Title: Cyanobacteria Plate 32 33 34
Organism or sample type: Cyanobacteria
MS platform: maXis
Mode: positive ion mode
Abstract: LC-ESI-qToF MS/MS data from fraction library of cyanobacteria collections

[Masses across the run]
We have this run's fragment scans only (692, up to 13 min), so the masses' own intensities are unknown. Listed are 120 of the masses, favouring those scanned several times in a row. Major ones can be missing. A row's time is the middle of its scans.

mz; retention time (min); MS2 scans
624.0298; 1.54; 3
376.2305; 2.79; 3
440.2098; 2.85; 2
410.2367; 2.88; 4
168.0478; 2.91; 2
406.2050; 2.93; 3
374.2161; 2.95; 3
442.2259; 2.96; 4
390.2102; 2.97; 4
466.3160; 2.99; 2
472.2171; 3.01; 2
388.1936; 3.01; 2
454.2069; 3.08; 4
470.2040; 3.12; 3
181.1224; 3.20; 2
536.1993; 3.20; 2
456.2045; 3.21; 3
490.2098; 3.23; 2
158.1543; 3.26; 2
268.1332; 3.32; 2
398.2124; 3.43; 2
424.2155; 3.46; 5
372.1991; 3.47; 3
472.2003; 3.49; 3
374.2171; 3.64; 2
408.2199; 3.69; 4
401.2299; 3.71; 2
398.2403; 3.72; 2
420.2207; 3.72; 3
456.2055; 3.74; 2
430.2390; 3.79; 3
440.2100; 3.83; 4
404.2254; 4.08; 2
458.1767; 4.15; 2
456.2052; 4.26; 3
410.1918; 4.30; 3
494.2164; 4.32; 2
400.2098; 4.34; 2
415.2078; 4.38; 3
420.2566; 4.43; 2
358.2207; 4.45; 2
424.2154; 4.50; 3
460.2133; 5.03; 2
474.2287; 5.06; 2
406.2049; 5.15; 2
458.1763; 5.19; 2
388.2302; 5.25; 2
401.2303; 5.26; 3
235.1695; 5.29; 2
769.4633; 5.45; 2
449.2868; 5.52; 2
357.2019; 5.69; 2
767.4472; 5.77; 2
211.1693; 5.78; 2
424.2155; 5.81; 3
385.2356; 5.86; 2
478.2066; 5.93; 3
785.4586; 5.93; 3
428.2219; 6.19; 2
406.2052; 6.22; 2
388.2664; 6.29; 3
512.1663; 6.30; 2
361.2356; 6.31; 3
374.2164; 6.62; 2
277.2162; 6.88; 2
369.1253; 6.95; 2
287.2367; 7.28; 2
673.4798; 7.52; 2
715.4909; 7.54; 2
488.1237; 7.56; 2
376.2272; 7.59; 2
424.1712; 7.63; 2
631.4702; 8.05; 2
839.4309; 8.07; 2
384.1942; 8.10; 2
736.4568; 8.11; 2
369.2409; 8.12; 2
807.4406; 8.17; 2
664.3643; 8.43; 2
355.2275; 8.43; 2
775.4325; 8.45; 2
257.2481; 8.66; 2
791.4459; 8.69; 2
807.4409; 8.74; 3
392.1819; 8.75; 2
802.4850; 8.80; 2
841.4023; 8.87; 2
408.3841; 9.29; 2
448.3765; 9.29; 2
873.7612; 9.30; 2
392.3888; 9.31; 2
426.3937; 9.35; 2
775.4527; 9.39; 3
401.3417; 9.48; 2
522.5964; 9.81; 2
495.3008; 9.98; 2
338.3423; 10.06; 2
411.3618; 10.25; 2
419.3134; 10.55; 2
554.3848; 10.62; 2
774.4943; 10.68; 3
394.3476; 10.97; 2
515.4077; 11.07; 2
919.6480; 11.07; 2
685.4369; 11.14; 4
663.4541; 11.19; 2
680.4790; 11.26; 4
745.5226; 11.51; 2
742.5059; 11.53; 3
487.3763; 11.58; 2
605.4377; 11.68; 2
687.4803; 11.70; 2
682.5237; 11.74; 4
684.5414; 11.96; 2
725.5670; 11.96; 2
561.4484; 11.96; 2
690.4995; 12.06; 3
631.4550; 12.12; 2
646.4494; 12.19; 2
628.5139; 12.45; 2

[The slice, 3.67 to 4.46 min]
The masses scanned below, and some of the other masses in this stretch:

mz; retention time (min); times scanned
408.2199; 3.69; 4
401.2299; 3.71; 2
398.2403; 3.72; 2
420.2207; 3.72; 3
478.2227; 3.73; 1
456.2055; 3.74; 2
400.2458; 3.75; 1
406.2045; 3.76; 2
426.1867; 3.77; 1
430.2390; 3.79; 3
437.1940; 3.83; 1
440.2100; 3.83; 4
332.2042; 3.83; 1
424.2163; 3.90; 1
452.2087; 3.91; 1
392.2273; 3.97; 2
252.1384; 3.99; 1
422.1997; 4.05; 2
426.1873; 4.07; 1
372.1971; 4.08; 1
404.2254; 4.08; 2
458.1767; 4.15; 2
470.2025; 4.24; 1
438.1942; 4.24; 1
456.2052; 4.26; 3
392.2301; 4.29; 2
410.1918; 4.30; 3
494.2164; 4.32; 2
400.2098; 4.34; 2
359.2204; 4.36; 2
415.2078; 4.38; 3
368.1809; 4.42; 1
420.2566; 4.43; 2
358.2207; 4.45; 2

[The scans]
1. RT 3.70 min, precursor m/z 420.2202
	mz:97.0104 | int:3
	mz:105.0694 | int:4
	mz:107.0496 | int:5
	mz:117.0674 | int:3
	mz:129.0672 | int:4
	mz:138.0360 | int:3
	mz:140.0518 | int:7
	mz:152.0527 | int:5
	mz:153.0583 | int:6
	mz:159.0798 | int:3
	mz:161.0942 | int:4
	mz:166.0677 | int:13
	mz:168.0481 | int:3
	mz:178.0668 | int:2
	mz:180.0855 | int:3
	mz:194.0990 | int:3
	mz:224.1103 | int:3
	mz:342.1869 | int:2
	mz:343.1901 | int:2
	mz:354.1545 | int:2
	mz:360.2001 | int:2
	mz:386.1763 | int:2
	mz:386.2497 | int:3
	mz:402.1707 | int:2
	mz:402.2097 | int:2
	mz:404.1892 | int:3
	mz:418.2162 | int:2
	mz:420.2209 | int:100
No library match. Formula: undetermined. Precursor loses H2O to 402.2097, C2H4O2 to 360.2001. By mass alone: 107.0496 C7H7O+, 105.0694 C8H9+.

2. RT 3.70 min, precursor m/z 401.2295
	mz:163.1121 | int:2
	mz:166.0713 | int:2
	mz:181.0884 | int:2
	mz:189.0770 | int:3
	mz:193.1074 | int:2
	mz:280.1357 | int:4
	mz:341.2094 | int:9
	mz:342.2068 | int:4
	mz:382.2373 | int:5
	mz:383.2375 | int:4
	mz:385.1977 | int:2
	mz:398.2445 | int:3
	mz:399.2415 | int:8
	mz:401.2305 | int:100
Best ion formula, uncertain: C22H34NaO5+. A better scan would help confirm this.

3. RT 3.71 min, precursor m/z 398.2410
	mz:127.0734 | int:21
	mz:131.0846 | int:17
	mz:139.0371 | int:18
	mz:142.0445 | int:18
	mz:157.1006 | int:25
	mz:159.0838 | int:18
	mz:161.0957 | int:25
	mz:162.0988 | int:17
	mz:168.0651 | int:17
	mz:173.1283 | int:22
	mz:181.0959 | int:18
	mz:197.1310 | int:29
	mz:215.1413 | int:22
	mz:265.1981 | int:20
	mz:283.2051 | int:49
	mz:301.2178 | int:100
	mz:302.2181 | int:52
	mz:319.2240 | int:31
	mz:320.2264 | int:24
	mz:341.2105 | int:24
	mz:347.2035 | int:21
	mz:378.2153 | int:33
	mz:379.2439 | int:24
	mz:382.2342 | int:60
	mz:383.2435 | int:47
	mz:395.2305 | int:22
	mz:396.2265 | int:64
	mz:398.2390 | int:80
Best ion formula, uncertain: C21H33N3NaO3+. This ion alone may not settle the call. (p = 0.72).
Peaks: 127.0734 = C5H12NaO2+; 131.0846 = C10H11+; 139.0371 = C5H8NaO3+; 157.1006 = C12H13+; 161.0957 = C11H13O+; 168.0651 = C8H10NO3+; 173.1283 = C8H17N2O2+; 181.0959 = C9H13N2O2+; 215.1413 = C13H20NaO+; 283.2051 = C20H27O+; 301.2178 = C20H29O2+; 302.2181 = C16H29N3NaO+; 341.2105 = C20H30NaO3+; 398.2390 = C21H33N3NaO3+ precursor

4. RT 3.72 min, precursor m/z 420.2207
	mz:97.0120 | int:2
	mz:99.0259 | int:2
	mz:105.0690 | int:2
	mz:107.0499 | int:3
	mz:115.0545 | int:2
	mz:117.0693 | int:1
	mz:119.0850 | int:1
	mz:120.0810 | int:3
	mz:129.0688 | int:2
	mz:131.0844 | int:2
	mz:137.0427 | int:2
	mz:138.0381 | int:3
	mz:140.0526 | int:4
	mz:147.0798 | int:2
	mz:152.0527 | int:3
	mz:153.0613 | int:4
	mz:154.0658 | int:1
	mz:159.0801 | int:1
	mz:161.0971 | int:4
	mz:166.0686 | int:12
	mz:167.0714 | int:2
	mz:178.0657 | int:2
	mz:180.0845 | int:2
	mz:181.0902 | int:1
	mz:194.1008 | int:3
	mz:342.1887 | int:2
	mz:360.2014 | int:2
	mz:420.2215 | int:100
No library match. Ranked ion formulas (unconfirmed): C23H34NO4S+ 0.65. The first would be C23H33NO4S as [M+H]+. Under C23H34NO4S+: assigned ions: 360.2014 C21H30NO2S+, 342.1887 C21H28NOS+, 194.1008 C11H16NS+, 181.0902 C7H17O3S+, 180.0845 C10H14NS+, 166.0686 C9H12NS+, 161.0971 C11H13O+, 159.0801 C11H11O+, 152.0527 C8H10NS+, 147.0798 C10H11O+, 140.0526 C7H10NS+, 138.0381 C7H8NS+, 137.0427 C8H9S+, 131.0844 C10H11+, 129.0688 C10H9+, 120.0810 C8H10N+, 119.0850 C9H11+, 117.0693 C9H9+, 115.0545 C9H7+, 107.0499 C7H7O+, 105.0690 C8H9+, 99.0259 C5H7S+.

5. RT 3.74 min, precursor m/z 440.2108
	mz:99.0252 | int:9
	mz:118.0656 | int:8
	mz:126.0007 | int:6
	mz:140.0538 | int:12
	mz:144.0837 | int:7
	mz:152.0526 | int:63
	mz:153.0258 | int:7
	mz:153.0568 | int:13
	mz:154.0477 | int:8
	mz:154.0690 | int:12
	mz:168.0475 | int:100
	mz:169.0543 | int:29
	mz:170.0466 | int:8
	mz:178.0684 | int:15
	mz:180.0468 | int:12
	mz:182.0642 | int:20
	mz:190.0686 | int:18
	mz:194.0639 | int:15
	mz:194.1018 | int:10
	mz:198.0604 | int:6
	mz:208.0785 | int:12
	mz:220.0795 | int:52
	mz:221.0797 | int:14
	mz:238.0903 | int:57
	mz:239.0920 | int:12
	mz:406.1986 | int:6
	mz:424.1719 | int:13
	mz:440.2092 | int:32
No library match. Ranked ion formulas (unconfirmed): C22H34NO6S+ 0.42. By mass alone: 118.0656 C8H8N+.

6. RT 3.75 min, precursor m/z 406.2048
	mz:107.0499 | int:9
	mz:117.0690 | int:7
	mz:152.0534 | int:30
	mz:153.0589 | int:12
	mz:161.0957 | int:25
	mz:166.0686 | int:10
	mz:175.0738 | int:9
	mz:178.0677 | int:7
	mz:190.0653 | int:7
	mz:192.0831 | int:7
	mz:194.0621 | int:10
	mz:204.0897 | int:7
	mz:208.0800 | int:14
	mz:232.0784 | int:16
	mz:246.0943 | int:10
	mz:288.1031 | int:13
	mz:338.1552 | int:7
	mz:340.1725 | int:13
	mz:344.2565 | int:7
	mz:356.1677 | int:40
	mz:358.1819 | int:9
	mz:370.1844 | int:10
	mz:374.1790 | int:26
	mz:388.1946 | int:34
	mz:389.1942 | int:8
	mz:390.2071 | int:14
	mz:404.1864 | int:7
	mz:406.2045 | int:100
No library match. Ranked ion formulas (unconfirmed): C22H32NO4S+ 0.82. The first would be C22H31NO4S as [M+H]+. Under C22H32NO4S+: assigned product ions: 388.1946 C22H30NO3S+, 374.1790 C21H28NO3S+, 370.1844 C22H28NO2S+, 358.1819 C21H28NO2S+, 356.1677 C21H26NO2S+, 340.1725 C21H26NOS+, 288.1031 C16H18NO2S+, 246.0943 C14H16NOS+, 232.0784 C13H14NOS+, 208.0800 C11H14NOS+, 194.0621 C10H12NOS+, 192.0831 C11H14NS+, 190.0653 C14H8N+, 178.0677 C10H12NS+, 166.0686 C9H12NS+, 161.0957 C11H13O+, 152.0534 C8H10NS+, 117.0690 C9H9+, 107.0499 C7H7O+. Precursor loses H2O to 388.1946, CH4O to 374.1790, 2 H2O to 370.1844.

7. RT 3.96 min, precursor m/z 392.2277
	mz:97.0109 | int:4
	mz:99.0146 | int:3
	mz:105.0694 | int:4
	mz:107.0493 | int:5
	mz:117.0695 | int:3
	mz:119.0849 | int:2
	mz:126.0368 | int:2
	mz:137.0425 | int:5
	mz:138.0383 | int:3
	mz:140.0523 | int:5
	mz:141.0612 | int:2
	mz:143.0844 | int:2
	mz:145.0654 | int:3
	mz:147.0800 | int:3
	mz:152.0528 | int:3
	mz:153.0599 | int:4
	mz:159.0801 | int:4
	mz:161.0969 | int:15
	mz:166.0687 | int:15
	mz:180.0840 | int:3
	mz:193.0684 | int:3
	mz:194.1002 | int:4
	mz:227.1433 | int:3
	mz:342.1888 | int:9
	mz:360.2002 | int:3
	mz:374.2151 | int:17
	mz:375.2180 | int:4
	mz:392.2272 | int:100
Best ion formula, uncertain: C22H34NO3S+. (p = 0.70).
Peaks: 97.0109 = C5H5S+; 105.0694 = C8H9+; 107.0493 = C7H7O+; 117.0695 = C9H9+; 119.0849 = C9H11+; 126.0368 = C6H8NS+; 137.0425 = C8H9S+; 140.0523 = C7H10NS+; 143.0844 = C11H11+; 145.0654 = C10H9O+; 147.0800 = C10H11O+; 152.0528 = C8H10NS+; 153.0599 = C8H11NS+•; 159.0801 = C11H11O+; 161.0969 = C11H13O+; 166.0687 = C9H12NS+; 180.0840 = C10H14NS+; 193.0684 = C11H13OS+; 194.1002 = C11H16NS+; 227.1433 = C16H19O+; 342.1888 = C21H28NOS+; 360.2002 = C21H30NO2S+; 374.2151 = C22H32NO2S+; 392.2272 = C22H34NO3S+ precursor

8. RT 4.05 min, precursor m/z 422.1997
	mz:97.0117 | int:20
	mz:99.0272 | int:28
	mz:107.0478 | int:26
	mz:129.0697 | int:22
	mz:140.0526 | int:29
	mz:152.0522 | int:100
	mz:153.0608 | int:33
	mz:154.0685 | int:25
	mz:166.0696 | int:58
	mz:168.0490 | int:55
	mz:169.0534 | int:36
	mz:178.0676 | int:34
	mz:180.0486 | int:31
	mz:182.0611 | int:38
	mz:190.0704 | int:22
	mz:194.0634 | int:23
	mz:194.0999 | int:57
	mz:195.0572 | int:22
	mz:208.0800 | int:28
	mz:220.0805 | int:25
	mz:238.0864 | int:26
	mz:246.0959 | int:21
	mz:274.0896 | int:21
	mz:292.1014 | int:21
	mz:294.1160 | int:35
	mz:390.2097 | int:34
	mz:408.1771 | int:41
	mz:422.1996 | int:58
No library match. Formula: undetermined. By mass alone: 129.0697 C10H9+.

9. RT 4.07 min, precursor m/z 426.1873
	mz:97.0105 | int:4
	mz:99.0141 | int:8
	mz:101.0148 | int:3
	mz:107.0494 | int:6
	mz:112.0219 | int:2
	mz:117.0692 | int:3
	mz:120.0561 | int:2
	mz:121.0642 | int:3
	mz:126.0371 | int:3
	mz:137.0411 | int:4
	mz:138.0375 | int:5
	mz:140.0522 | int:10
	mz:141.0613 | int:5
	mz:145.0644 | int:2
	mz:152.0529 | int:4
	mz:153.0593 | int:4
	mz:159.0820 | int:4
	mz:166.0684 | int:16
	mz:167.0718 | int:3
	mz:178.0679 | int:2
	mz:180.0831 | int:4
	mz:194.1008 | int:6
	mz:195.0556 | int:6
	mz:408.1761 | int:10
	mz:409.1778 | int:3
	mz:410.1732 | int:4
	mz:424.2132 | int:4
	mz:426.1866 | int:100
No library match. Formula: undetermined. Precursor loses H2O to 408.1761. By mass alone: 117.0692 C9H9+.

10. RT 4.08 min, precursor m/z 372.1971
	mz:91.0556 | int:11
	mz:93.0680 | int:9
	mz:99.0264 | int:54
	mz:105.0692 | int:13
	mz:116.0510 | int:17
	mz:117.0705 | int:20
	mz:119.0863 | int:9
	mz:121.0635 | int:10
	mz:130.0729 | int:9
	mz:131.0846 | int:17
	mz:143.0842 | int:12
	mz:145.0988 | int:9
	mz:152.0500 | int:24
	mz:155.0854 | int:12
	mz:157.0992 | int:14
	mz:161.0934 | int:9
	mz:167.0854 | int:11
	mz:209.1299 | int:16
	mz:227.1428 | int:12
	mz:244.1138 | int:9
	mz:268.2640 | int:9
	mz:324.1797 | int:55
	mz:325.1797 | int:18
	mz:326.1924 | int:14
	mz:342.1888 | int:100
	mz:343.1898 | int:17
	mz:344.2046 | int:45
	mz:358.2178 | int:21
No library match. Formula: undetermined. Precursor loses CH2O2 to 326.1924. By mass alone: 155.0854 C12H11+, 119.0863 C9H11+, 117.0705 C9H9+, 105.0692 C8H9+.

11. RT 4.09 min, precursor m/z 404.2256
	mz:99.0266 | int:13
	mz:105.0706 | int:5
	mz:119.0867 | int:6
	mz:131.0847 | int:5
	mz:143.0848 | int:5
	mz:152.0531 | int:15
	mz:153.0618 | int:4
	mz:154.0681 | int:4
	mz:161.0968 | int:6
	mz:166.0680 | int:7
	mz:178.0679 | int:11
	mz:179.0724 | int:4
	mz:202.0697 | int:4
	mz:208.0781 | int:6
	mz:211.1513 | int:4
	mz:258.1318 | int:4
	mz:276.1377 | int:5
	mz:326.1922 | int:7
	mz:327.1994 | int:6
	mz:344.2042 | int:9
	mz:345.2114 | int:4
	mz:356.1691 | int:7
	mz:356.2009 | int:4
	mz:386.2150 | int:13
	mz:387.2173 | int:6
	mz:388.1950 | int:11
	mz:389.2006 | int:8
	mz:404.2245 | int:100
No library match. Ranked ion formulas (unconfirmed): C23H34NO3S+ 0.66. The first would be C23H33NO3S as [M+H]+. Under C23H34NO3S+: assigned ions: 388.1950 C22H30NO3S+, 386.2150 C23H32NO2S+, 356.1691 C21H26NO2S+, 344.2042 C21H30NOS+, 327.1994 C18H31O3S+, 326.1922 C21H28NS+, 258.1318 C16H20NS+, 211.1513 C13H23S+, 208.0781 C11H14NOS+, 202.0697 C12H12NS+, 178.0679 C10H12NS+, 166.0680 C9H12NS+, 161.0968 C11H13O+, 154.0681 C8H12NS+, 152.0531 C8H10NS+, 143.0848 C11H11+, 131.0847 C10H11+, 105.0706 C8H9+, 99.0266 C5H7S+. Precursor loses H2O to 386.2150, C2H4O2 to 344.2042.

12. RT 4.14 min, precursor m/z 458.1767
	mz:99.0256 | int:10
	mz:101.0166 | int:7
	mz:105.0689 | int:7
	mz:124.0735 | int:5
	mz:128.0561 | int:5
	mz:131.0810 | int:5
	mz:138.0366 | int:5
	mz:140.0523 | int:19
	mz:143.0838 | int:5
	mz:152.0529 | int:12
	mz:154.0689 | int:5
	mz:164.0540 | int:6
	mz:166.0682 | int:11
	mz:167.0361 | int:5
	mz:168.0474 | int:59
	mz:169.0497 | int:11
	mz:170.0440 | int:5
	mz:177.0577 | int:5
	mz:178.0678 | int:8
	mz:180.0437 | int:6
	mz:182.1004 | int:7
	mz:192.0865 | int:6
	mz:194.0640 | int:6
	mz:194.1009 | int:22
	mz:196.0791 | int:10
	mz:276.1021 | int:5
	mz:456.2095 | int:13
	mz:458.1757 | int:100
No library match. Formula: undetermined. By mass alone: 131.0810 C5H11N2O2+.

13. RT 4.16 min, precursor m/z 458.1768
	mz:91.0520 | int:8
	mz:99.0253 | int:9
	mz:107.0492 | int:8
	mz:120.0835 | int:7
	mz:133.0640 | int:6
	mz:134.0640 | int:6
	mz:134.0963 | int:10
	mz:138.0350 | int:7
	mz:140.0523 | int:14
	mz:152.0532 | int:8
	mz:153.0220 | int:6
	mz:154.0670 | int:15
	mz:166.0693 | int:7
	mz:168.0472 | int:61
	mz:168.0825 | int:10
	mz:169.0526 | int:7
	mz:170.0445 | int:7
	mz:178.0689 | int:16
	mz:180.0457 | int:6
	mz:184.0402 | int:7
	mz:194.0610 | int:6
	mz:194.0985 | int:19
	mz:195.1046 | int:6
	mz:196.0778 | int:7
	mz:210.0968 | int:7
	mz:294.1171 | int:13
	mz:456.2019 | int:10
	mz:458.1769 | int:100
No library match. Formula: undetermined. By mass alone: 134.0963 C9H12N+.

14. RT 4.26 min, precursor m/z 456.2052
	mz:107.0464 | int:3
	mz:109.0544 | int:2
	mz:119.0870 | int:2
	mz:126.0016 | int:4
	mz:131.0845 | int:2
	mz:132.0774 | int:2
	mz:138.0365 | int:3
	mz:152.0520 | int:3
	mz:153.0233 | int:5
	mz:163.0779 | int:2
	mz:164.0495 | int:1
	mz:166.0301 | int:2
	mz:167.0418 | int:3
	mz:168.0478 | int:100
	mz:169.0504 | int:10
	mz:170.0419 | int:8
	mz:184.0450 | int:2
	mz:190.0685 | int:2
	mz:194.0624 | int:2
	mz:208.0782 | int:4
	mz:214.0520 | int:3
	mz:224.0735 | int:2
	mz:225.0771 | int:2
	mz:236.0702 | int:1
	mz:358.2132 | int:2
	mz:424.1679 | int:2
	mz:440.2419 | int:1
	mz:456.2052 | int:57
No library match. Ranked ion formulas (unconfirmed): C22H34NO7S+ 0.25.

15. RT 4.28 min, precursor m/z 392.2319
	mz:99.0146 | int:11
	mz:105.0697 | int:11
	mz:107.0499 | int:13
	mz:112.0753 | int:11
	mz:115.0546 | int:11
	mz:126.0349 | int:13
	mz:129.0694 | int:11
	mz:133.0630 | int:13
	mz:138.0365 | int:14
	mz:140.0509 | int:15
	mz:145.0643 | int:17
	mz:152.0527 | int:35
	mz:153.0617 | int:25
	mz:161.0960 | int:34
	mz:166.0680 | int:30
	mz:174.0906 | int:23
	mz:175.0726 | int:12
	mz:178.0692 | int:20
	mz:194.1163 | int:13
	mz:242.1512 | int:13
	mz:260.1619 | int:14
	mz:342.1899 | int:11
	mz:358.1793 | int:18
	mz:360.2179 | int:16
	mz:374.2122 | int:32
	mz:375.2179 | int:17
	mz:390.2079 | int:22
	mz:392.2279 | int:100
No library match. Formula: undetermined. By mass alone: 129.0694 C10H9+, 115.0546 C9H7+, 107.0499 C7H7O+, 105.0697 C8H9+.

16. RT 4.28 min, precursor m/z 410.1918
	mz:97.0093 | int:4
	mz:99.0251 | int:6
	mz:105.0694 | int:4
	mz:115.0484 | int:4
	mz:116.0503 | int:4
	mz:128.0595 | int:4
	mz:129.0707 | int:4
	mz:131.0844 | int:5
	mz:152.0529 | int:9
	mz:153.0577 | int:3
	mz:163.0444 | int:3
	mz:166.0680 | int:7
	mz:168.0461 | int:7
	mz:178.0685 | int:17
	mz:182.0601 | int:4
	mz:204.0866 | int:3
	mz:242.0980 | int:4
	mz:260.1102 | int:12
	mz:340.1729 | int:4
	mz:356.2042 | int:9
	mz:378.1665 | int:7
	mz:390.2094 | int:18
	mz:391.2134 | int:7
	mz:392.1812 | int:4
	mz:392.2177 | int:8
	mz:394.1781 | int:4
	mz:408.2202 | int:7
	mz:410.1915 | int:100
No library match. Formula: undetermined. Precursor loses H2O to 392.1812, CH4O to 378.1665. By mass alone: 129.0707 C10H9+, 116.0503 C8H6N+, 105.0694 C8H9+.

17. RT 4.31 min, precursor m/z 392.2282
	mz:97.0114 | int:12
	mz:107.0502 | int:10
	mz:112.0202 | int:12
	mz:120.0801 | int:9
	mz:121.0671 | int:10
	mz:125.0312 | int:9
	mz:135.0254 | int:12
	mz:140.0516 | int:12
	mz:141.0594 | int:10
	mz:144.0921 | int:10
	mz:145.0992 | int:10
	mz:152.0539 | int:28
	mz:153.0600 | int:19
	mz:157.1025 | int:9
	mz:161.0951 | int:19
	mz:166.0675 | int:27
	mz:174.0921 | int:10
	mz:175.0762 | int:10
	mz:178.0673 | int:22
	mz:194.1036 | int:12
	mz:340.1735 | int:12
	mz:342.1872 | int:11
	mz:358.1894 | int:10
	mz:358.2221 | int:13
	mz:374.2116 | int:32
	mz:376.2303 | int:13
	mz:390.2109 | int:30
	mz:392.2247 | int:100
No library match. Formula: undetermined. By mass alone: 120.0801 C8H10N+.

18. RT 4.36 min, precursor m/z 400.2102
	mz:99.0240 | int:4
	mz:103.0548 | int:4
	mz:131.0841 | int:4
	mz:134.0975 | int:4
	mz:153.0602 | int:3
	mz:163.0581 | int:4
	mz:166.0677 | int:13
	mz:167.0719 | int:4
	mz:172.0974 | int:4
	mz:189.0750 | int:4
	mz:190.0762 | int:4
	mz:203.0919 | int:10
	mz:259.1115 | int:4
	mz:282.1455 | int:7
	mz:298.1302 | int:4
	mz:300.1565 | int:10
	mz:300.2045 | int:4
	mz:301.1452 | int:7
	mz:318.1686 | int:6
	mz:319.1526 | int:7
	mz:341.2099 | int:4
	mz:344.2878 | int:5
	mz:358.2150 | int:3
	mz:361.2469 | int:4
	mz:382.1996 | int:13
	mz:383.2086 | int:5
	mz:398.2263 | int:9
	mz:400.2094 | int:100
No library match. Formula: undetermined. Precursor loses H2O to 382.1996. By mass alone: 172.0974 C8H14NO3+, 103.0548 C8H7+.

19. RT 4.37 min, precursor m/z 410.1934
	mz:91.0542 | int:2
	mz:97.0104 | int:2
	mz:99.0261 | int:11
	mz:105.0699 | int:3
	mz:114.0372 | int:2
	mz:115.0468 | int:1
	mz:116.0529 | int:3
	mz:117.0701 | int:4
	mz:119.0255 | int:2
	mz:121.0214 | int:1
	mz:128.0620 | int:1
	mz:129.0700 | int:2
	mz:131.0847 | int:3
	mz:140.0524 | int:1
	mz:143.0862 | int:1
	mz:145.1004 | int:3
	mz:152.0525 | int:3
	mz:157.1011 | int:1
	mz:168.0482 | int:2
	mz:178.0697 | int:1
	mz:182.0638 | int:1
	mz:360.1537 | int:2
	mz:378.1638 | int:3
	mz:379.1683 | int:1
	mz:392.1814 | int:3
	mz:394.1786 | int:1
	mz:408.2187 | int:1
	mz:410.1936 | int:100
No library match. Formula: undetermined. Precursor loses H2O to 392.1814. By mass alone: 157.1011 C12H13+, 145.1004 C11H13+, 143.0862 C11H11+, 129.0700 C10H9+, 117.0701 C9H9+, 105.0699 C8H9+, 91.0542 C7H7+.

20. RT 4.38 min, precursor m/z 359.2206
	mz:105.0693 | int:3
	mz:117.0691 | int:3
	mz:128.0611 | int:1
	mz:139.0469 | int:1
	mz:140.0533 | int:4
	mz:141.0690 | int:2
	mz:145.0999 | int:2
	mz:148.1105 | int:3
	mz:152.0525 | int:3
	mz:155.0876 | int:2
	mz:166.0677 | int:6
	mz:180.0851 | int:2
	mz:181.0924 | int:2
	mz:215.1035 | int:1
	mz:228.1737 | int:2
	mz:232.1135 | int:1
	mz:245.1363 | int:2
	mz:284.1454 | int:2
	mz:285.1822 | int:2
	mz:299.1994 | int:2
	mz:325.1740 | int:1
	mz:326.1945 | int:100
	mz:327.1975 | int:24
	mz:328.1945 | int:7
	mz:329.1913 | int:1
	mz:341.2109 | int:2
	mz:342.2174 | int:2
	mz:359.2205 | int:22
Best ion formula, uncertain: C20H32NaO4+. Some main peaks are unassigned, so the spectrum may be mixed.

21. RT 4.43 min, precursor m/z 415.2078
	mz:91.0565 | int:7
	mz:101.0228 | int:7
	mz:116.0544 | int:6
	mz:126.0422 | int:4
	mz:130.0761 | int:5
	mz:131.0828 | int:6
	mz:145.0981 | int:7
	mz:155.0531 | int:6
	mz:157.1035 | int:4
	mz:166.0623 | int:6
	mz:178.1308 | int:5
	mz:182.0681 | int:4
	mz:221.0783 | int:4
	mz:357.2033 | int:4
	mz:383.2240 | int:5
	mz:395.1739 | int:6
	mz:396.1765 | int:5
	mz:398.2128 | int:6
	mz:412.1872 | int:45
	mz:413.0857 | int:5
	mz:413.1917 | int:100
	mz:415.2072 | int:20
Best ion formula, uncertain: C22H32NaO6+. A better scan would help confirm this.

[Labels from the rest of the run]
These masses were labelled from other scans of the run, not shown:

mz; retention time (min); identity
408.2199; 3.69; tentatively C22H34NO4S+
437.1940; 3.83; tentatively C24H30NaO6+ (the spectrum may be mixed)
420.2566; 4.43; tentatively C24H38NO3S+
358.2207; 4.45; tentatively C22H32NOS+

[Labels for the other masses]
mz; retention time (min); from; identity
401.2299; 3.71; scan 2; tentatively C22H34NaO5+
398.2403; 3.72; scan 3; tentatively C21H33N3NaO3+
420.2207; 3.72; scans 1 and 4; unlabelled
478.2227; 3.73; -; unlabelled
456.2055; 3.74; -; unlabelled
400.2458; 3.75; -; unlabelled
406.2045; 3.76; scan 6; unlabelled
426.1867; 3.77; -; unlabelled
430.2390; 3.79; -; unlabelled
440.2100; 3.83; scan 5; unlabelled
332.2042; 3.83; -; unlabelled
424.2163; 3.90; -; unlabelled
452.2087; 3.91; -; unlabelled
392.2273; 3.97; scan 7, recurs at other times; tentatively C22H34NO3S+ (perhaps background, or a peak's tail)
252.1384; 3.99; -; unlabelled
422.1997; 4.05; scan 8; unlabelled
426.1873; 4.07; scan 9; unlabelled
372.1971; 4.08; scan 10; unlabelled
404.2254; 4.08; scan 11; unlabelled
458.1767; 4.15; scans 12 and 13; unlabelled
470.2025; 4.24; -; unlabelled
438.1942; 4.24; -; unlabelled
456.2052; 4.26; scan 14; unlabelled
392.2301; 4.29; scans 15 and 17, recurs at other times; unlabelled (perhaps background, or a peak's tail)
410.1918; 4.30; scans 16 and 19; unlabelled
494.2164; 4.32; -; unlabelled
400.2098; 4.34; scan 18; unlabelled
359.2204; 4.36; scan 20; tentatively C20H32NaO4+ (the spectrum may be mixed)
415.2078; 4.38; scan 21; tentatively C22H32NaO6+
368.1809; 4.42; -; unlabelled